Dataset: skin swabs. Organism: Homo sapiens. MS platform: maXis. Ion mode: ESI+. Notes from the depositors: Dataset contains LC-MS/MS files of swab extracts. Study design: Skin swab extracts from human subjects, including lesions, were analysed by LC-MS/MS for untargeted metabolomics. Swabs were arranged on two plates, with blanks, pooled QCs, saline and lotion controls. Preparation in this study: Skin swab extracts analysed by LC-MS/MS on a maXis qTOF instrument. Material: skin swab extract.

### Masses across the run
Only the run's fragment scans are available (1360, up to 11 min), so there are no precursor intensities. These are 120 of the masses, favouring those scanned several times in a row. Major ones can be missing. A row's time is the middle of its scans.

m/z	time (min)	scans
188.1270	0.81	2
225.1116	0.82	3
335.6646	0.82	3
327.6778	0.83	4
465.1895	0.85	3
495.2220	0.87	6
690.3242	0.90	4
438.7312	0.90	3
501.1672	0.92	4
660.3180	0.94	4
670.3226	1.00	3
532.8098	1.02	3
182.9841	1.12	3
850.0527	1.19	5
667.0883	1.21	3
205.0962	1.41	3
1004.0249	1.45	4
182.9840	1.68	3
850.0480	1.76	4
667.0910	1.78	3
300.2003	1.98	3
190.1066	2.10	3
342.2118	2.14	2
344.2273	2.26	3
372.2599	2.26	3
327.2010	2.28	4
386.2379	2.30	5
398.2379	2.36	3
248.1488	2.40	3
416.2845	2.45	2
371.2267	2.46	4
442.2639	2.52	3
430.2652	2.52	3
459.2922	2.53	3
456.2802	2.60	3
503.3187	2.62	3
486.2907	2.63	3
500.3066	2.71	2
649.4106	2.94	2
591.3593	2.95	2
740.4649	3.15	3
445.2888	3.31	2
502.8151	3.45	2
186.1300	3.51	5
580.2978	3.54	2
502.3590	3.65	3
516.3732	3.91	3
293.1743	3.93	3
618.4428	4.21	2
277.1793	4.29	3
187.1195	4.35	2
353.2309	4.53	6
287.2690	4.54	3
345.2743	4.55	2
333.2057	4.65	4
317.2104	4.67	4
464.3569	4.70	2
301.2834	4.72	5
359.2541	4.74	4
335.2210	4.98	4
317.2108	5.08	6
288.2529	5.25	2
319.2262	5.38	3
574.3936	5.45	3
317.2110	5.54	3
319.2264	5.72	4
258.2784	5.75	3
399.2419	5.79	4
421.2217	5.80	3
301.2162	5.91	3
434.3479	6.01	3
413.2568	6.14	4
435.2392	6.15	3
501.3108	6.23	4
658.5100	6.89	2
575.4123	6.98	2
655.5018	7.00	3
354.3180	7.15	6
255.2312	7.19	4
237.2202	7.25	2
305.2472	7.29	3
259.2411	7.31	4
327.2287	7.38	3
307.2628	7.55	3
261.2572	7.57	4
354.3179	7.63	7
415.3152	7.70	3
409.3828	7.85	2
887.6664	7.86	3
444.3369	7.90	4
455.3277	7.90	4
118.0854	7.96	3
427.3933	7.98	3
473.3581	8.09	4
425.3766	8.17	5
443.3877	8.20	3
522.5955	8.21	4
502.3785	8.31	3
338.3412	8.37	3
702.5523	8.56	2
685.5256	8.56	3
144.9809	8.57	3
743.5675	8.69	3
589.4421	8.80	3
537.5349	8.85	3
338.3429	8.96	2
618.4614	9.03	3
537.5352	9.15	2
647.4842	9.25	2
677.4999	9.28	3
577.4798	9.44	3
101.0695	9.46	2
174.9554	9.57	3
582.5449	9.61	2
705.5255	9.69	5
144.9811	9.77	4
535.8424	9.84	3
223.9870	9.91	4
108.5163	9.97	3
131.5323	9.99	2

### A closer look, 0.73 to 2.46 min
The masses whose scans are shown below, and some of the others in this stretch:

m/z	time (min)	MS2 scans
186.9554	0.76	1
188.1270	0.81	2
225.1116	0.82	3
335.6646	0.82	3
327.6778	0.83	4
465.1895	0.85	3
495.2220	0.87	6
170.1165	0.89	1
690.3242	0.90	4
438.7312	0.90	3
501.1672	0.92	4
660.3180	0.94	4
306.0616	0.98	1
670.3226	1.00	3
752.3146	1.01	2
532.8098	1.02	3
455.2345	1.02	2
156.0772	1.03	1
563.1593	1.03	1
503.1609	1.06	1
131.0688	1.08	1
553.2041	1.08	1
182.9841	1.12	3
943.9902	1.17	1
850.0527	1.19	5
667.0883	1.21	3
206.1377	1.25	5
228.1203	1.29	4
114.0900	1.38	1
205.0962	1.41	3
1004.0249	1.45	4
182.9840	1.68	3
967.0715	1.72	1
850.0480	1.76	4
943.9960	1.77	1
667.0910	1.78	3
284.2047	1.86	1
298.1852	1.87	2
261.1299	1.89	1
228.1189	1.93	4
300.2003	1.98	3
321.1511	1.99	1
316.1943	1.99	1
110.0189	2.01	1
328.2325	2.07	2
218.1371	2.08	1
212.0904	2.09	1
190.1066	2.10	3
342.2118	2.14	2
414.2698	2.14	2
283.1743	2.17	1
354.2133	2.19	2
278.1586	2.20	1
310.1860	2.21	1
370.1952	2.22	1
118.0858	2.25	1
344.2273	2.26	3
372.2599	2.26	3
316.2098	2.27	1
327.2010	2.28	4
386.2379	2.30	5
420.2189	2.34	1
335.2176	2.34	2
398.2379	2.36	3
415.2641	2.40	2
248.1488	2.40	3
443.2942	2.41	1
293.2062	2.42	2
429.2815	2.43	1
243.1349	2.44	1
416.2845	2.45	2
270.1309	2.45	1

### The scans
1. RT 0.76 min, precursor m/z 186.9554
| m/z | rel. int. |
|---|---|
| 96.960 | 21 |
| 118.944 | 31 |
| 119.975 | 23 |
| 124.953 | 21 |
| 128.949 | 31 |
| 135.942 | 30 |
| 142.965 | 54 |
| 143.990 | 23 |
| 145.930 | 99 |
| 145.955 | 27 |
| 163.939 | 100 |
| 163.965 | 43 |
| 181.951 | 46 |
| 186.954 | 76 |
Likely inorganic or metal-containing ion. This scan alone may not settle the call.

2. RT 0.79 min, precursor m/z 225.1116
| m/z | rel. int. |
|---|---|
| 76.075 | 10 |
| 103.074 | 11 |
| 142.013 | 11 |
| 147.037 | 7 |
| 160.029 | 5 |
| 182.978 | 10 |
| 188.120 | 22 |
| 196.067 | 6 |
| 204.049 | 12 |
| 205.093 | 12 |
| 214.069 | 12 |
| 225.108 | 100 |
Fragments with one fitting formula: 76.075 C3H10NO+. Formula: undetermined. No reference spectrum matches.

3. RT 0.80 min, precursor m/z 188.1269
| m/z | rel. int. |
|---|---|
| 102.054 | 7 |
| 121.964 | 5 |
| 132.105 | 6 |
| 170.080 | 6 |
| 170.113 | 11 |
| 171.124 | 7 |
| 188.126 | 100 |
Tentative composition C9H18NO3+. This scan alone may not settle the call.

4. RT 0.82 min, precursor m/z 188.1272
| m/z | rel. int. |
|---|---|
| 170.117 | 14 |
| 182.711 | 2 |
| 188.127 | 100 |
Composition C9H18NO3+; not identified further. This scan alone may not settle the call.
Annotated peaks: 188.127: C9H18NO3+ precursor; 170.117: C9H16NO2+

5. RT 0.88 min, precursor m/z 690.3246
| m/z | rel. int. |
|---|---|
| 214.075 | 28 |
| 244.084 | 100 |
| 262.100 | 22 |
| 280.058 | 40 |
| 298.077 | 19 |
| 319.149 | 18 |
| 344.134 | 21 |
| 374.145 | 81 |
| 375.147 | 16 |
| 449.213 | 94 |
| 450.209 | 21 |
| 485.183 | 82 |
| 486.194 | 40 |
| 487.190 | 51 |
Tentative formulas, best first: C39H48NO10+, score 0.13. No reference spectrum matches.

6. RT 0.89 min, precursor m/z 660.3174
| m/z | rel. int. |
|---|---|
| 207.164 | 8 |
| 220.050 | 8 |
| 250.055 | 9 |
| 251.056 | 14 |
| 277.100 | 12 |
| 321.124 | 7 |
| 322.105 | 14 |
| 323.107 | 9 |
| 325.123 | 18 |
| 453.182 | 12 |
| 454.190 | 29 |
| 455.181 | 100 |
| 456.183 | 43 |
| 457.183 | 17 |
Tentative formulas, best first: C38H46NO9+, score 0.11. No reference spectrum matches.

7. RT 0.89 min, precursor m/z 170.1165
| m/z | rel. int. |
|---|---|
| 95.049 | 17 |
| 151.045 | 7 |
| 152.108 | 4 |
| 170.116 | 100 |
C9H16NO2+; most likely C9H15NO2 as [M+H]+. No structure assigned.
Ranked candidates for C9H15NO2 [M+H]+: N-(3-hydroxypropyl)hexa-2,4-dienamide, CC=CC=CC(=O)NCCCO 0.18; something else 0.82
Annotated peaks: 170.116: C9H16NO2+ precursor; 152.108: C9H14NO+; 95.049: C6H7O+

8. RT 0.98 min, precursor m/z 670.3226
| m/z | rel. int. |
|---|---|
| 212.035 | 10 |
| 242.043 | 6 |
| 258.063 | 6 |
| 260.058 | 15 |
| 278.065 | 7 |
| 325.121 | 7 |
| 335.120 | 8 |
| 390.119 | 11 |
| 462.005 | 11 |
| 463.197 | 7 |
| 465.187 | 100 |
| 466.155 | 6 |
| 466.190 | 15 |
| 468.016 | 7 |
Tentative formulas, best first: C36H48NO11+, score 0.11. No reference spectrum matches.

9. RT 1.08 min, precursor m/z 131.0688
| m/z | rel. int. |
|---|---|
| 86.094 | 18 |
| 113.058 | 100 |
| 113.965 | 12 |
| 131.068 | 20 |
C6H11O3+; most likely C6H10O3 as [M+H]+. No structure assigned. This scan alone may not settle the call.
Ranked candidates for C6H10O3 [M+H]+: Mevalolactone, CC1(O)CCOC(=O)C1 0.24; 2-hydroxy-2,4-dimethyloxolan-3-one, CC1COC(C)(O)C1=O 0.04; something else 0.72
Annotated peaks: 113.058: C6H9O2+

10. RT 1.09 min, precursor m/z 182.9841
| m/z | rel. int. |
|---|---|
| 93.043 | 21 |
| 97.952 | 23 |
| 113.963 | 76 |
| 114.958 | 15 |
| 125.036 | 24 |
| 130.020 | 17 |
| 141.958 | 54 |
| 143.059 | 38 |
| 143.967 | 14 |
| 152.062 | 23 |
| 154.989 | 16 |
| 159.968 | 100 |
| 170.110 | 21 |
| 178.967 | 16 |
Likely inorganic or metal-containing ion. This scan alone may not settle the call.

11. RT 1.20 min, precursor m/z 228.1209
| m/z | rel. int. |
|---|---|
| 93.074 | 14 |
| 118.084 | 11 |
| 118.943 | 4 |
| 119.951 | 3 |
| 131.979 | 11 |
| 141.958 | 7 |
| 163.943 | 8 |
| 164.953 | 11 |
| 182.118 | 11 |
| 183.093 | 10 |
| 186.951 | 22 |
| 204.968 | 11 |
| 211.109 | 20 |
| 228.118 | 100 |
Tentative composition C9H19NNaO4+. This ion alone may not settle the call.

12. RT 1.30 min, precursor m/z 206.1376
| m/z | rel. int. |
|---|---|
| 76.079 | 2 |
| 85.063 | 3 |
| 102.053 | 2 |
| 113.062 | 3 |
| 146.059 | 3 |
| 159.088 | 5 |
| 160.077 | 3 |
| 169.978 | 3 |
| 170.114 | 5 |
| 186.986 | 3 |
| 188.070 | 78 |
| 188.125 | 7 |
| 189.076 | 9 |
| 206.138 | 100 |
Tentative composition C9H20NO4+.

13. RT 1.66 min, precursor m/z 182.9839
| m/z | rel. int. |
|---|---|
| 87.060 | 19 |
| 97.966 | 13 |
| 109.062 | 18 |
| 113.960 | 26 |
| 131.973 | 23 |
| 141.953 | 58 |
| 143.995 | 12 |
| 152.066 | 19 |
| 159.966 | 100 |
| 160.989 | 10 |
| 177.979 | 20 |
Likely inorganic or metal-containing ion.

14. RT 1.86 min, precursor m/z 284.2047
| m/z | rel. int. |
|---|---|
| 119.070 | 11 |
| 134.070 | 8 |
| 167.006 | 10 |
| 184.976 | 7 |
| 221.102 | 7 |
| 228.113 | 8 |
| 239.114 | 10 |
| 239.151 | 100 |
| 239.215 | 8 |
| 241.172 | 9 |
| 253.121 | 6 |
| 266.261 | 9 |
C12H30NO6+; most likely C12H26O6 as [M+NH4]+. No structure assigned. This scan alone may not settle the call.
Ranked candidates for C12H26O6 [M+NH4]+: 3,6,9,12,15-Pentaoxaheptadecan-1-ol, CCOCCOCCOCCOCCOCCO 0.44; something else 0.56
Annotated peaks: 239.151: C10H23O6+; 119.070: C5H11O3+

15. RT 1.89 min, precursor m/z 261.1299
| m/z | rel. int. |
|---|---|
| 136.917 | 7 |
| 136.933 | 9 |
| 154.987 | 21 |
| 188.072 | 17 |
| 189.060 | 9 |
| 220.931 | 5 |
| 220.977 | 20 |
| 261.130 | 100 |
Tentative composition C10H22NaO6+. This ion alone may not settle the call.

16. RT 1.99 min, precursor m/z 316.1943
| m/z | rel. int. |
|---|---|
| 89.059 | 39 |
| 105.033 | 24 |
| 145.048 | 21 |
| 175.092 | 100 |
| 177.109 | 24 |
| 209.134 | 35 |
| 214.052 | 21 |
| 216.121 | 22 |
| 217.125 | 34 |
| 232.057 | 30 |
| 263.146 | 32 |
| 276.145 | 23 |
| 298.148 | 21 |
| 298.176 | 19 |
Tentative composition C19H26NO3+. This scan alone may not settle the call. Some main peaks are unassigned, so the spectrum may be mixed.

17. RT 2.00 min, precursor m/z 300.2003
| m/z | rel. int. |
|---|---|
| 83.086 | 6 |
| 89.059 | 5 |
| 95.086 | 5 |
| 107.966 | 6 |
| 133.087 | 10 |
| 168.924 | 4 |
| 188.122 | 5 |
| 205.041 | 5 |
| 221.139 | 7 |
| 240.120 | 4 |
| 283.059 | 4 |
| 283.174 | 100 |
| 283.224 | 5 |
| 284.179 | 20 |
[M+NH4]+ of C12H26O7, probably Hexaethylene glycol, OCCOCCOCCOCCOCCOCCO.
Ranked candidates for C12H26O7 [M+NH4]+: Hexaethylene glycol, OCCOCCOCCOCCOCCOCCO 0.90; something else 0.10
Annotated peaks: 283.174: C12H27O7+; 221.139: C10H21O5+ (piece *CCOCCOCCOCCOCCO); 133.087: C6H13O3+ (piece *CCOCCOCCO); 95.086: C7H11+; 89.059: C4H9O2+ (piece *CCOCCO); 83.086: C6H11+

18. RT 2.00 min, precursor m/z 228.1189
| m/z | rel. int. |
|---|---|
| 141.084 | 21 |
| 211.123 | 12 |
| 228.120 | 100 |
Tentative composition C9H19NNaO4+. This ion alone may not settle the call.

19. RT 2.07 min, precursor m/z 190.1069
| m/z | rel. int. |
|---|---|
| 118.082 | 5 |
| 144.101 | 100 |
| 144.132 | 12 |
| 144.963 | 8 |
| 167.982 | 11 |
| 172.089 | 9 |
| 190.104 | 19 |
Composition C8H16NO4+; not identified further. Class: Carboxylic acids and derivatives. This scan alone may not settle the call.
Annotated peaks: 144.101: C7H14NO2+

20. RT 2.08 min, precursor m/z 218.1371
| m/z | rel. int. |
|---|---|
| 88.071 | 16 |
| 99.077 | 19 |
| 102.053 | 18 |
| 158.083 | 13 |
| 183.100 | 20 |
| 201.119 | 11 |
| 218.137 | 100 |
Tentative composition C10H20NO4+. This scan alone may not settle the call.
Annotated peaks: 218.137: C10H20NO4+ precursor; 183.100: C10H15O3+; 158.083: C7H12NO3+; 102.053: C4H8NO2+

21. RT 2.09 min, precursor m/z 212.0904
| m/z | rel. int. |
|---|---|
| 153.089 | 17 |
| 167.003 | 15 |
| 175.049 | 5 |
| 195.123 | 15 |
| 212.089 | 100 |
Composition C8H15NNaO4+; not identified further. This ion alone may not settle the call.

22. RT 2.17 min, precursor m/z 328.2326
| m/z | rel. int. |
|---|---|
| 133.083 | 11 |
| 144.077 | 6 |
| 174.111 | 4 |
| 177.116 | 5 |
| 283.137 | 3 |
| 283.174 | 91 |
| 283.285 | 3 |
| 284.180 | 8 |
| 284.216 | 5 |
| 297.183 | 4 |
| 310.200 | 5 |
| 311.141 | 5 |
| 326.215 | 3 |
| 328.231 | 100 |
[M+NH4]+ of C14H30O7; best candidate, uncertain: CCOCCOCCOCCOCCOCCOCCO. This scan alone may not settle the call.
Ranked candidates for C14H30O7 [M+NH4]+: CCOCCOCCOCCOCCOCCOCCO 0.57; something else 0.43
Annotated peaks: 328.231: C14H34NO7+ precursor; 283.174: C12H27O7+; 174.111: C8H16NO3+

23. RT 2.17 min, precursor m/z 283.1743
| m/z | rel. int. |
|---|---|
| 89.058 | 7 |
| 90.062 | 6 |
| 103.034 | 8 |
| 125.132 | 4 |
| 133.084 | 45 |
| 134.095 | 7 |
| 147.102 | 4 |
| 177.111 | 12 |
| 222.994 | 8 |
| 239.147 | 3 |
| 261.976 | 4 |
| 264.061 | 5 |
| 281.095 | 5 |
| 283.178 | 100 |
[M+H]+ of C12H26O7; a weak lead is Hexaethylene glycol, OCCOCCOCCOCCOCCOCCO or something close to it.
Ranked candidates for C12H26O7 [M+H]+: Hexaethylene glycol, OCCOCCOCCOCCOCCOCCO 0.44; OCCOCCOCCOCCOCCC(O)CO 0.03; something else 0.53
Annotated peaks: 239.147: C10H23O6+; 177.111: C8H17O4+; 147.102: C7H15O3+; 133.084: C6H13O3+; 125.132: C9H17+; 89.058: C4H9O2+

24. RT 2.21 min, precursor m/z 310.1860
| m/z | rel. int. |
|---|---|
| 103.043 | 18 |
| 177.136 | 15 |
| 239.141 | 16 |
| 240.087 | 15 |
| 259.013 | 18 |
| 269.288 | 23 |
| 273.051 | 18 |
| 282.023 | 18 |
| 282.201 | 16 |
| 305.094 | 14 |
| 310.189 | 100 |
Tentative composition C13H28NO7+. This scan alone may not settle the call.

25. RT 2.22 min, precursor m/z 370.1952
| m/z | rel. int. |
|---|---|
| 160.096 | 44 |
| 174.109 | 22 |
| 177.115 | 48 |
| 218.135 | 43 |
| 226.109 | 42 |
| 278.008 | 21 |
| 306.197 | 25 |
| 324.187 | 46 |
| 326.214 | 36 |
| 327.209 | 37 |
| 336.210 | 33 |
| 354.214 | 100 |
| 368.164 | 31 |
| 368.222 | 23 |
Precursor loses H2S to 336.210, CH2O2 to 324.187. Formula: undetermined. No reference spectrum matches.

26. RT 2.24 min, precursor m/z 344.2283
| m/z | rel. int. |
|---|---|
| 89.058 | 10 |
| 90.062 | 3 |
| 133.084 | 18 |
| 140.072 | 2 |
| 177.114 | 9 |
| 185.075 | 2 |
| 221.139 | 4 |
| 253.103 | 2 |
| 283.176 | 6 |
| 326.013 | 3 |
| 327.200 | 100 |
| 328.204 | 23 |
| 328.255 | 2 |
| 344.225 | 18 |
Best structure, with high confidence: heptaethylene glycol, OCCOCCOCCOCCOCCOCCOCCO (C14H30O8, [M+NH4]+). Class: Organooxygen compounds.
Ranked candidates for C14H30O8 [M+NH4]+: heptaethylene glycol, OCCOCCOCCOCCOCCOCCOCCO 0.96; something else 0.04
Annotated peaks: 344.225: C14H34NO8+ precursor; 327.200: C14H31O8+; 283.176: C12H27O7+ (piece *OCCOCCOCCOCCOCCOCCO); 177.114: C8H17O4+ (piece *CCOCCOCCOCCO); 133.084: C6H13O3+ (piece *CCOCCOCCO); 89.058: C4H9O2+ (piece *CCOCCO)

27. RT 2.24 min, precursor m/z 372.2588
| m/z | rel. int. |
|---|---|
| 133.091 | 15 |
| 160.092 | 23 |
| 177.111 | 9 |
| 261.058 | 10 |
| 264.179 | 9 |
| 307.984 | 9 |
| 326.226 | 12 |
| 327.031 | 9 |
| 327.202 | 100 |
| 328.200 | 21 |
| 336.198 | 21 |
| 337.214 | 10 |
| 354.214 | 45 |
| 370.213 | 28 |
Precursor loses C2H7N to 327.202. Formula: undetermined. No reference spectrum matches.

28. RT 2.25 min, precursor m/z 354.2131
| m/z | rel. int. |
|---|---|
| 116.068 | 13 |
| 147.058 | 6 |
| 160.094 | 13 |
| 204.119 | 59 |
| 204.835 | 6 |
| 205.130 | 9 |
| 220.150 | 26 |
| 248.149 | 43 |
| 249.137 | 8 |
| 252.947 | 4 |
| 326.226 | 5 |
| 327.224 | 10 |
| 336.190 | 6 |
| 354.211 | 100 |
Composition C15H32NO8+; not identified further. This scan alone may not settle the call.

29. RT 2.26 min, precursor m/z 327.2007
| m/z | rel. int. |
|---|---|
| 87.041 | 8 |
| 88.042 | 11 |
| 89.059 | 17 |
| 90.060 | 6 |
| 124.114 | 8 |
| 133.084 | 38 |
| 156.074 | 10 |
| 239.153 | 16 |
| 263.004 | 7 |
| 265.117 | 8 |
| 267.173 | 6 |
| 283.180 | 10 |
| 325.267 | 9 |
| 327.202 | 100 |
Comes out with scan 26, and together they fit one molecule, C14H30O8, as [M+NH4]+ there and [M+H]+ here. [M+H]+ of C14H30O8, probably heptaethylene glycol, OCCOCCOCCOCCOCCOCCOCCO.

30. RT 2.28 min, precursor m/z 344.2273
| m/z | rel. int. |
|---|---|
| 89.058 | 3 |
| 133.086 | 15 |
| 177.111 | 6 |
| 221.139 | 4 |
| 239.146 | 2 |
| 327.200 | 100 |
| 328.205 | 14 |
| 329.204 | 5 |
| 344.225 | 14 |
Best structure, with high confidence: heptaethylene glycol, OCCOCCOCCOCCOCCOCCOCCO (C14H30O8, [M+NH4]+).
Ranked candidates for C14H30O8 [M+NH4]+: heptaethylene glycol, OCCOCCOCCOCCOCCOCCOCCO 0.96; something else 0.04
Annotated peaks: 344.225: C14H34NO8+ precursor; 327.200: C14H31O8+; 177.111: C8H17O4+ (piece *CCOCCOCCOCCO); 133.086: C6H13O3+ (piece *CCOCCOCCO)

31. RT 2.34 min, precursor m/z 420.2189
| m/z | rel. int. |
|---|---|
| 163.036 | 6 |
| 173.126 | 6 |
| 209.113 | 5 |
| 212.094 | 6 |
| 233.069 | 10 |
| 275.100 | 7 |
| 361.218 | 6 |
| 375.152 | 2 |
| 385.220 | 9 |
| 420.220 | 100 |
C17H35NNaO9+; most likely C17H35NO9 as [M+Na]+. No structure assigned. This ion alone may not settle the call.
Annotated peaks: 420.220: C17H35NNaO9+ precursor; 361.218: C16H34NaO7+; 212.094: C10H14NO4+; 209.113: C10H18NaO3+

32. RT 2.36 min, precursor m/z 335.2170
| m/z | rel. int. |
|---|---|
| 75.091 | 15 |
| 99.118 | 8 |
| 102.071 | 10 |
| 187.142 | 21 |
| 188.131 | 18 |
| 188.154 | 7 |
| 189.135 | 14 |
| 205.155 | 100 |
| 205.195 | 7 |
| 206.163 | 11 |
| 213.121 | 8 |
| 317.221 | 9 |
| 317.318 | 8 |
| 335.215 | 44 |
[M+H]+ of C15H30N2O6; best candidate, uncertain: CC(C)(CO)C(O)C(=O)NCCCNC(=O)C(O)C(C)(C)CO.
Ranked candidates for C15H30N2O6 [M+H]+: CC(C)(CO)C(O)C(=O)NCCCNC(=O)C(O)C(C)(C)CO 0.62; CC(C)(CO)CC(=O)NCC(O)CNC(=O)C(O)C(C)(C)CO 0.06; something else 0.32
Annotated peaks: 335.215: C15H31N2O6+ precursor; 205.155: C9H21N2O3+; 187.142: C9H19N2O2+; 99.118: C7H15+; 75.091: C3H11N2+

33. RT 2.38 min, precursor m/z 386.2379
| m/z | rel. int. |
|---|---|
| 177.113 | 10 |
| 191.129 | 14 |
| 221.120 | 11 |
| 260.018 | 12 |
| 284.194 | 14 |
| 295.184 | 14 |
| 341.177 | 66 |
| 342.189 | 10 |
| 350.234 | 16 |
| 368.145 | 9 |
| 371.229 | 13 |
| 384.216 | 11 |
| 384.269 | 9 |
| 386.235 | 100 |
Precursor loses C2H7N to 341.177. Tentative formulas, best first: C20H36NO4S+, score 0.15. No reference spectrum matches.

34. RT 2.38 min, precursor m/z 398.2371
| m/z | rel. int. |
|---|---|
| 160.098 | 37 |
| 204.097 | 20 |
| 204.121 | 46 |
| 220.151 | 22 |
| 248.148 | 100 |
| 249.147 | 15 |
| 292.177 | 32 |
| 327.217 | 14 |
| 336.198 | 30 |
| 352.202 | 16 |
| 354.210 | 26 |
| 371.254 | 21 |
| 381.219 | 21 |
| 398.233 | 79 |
Comes out with scan 31, and together they fit one molecule, C17H35NO9, as [M+Na]+ there and [M+H]+ here. The ion is then C17H36NO9+.
Ranked candidates for C17H35NO9 [M+H]+: O=CN(CCOCCOCCOCCO)CCOCCOCCOCCO (in silico) 0.10; something else 0.90
Annotated peaks: 354.210: C15H32NO8+; 336.198: C15H30NO7+; 292.177: C13H26NO6+; 249.147: C15H21O3+; 248.148: C11H22NO5+; 204.121: C9H18NO4+; 160.098: C7H14NO3+

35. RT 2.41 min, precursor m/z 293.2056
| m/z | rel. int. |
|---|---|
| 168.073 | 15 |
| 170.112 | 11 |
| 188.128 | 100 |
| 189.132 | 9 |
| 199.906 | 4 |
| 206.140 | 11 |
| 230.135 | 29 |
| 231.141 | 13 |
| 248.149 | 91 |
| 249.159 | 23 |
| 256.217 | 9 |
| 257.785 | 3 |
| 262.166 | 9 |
Precursor loses C2H7N to 248.149. Tentative formulas, best first: C13H29N2O5+, score 0.22. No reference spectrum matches.

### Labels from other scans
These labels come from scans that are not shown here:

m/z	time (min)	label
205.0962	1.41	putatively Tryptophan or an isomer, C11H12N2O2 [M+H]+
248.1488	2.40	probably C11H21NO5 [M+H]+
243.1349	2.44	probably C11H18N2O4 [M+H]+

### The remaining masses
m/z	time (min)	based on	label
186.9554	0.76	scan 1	probably an inorganic or metal-containing ion
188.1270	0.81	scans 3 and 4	tentatively C9H18NO3+
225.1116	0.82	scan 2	unknown
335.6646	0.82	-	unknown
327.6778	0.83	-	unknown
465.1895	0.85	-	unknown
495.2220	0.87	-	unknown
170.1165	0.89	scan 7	probably C9H15NO2 [M+H]+
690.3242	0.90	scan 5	unknown
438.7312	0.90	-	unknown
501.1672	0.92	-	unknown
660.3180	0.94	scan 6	unknown
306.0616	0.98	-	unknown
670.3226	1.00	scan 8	unknown
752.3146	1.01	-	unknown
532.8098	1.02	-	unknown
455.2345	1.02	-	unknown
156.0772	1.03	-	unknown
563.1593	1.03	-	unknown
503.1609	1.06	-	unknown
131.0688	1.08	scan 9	probably C6H10O3 [M+H]+
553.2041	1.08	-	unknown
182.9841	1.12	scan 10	probably an inorganic or metal-containing ion
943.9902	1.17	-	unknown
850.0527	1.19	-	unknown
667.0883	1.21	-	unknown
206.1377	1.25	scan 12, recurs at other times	tentatively C9H20NO4+ (perhaps background, or a peak's tail)
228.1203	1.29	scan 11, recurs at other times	tentatively C9H19NNaO4+ (perhaps background, or a peak's tail)
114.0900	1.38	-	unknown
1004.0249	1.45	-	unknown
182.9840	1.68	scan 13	probably an inorganic or metal-containing ion
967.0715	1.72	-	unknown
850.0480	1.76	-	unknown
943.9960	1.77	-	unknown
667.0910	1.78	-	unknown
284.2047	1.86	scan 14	probably C12H26O6 [M+NH4]+, in a PEG-type series, so probably a contaminant
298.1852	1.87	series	probably an ethoxylated polymer, in a series with steps of C2H4O
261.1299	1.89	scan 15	tentatively C10H22NaO6+
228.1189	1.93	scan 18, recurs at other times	tentatively C9H19NNaO4+ (perhaps background, or a peak's tail)
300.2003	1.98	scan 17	likely Hexaethylene glycol, C12H26O7 [M+NH4]+, usually a lab contaminant
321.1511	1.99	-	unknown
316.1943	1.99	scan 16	tentatively C19H26NO3+ (the spectrum may be mixed)
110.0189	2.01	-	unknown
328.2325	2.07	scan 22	tentatively CCOCCOCCOCCOCCOCCOCCO, C14H30O7 [M+NH4]+, usually a lab contaminant
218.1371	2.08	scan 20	tentatively C10H20NO4+
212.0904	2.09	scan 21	probably C8H15NNaO4+
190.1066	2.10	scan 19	probably C8H16NO4+
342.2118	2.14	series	probably an ethoxylated polymer, in a series with steps of C2H4O
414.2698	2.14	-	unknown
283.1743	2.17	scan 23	tentatively Hexaethylene glycol or an isomer, C12H26O7 [M+H]+, usually a lab contaminant
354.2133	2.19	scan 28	probably C15H32NO8+, in a PEG-type series, so probably a contaminant
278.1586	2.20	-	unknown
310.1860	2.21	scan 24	tentatively C13H28NO7+, in a PEG-type series, so probably a contaminant
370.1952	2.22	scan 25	unknown
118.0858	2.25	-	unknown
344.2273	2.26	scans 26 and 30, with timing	probably [M+NH4]+ of the molecule that gives 327.2010 (likely heptaethylene glycol), usually a lab contaminant
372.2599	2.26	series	probably an ethoxylated polymer, in a series with steps of C2H4O
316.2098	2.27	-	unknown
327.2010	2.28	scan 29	likely heptaethylene glycol, C14H30O8 [M+H]+, usually a lab contaminant
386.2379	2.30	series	probably an ethoxylated polymer, in a series with steps of C2H4O
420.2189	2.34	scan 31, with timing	probably [M+Na]+ of the molecule that gives 398.2379 (C17H35NO9), in a PEG-type series, so probably a contaminant
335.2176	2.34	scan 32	tentatively CC(C)(CO)C(O)C(=O)NCCCNC(=O)C(O)C(C)(C)CO, C15H30N2O6 [M+H]+
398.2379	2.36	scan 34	probably C17H35NO9 [M+H]+, in a PEG-type series, so probably a contaminant
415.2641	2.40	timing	probably [M+NH4]+ of the molecule that gives 398.2379 (C17H35NO9), in a PEG-type series, so probably a contaminant
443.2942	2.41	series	probably an ethoxylated polymer, in a series with steps of C2H4O
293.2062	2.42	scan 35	unknown
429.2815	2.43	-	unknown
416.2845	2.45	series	probably an ethoxylated polymer, in a series with steps of C2H4O
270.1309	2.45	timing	probably [M+Na]+ of the molecule that gives 248.1488 (C11H21NO5)

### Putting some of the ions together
- At 2.28 min, 2 masses probably come from one molecule, likely heptaethylene glycol (C14H30O8), usually a lab contaminant: 327.2010 [M+H]+ and 344.2273 [M+NH4]+.
- At 2.36 min, 3 masses probably come from one molecule, C17H35NO9, in a PEG-type series, so probably a contaminant: 398.2379 [M+H]+, 420.2189 [M+Na]+ and 415.2641 [M+NH4]+.
- At 2.40 min, 2 masses probably come from one molecule, C11H21NO5: 248.1488 [M+H]+ and 270.1309 [M+Na]+.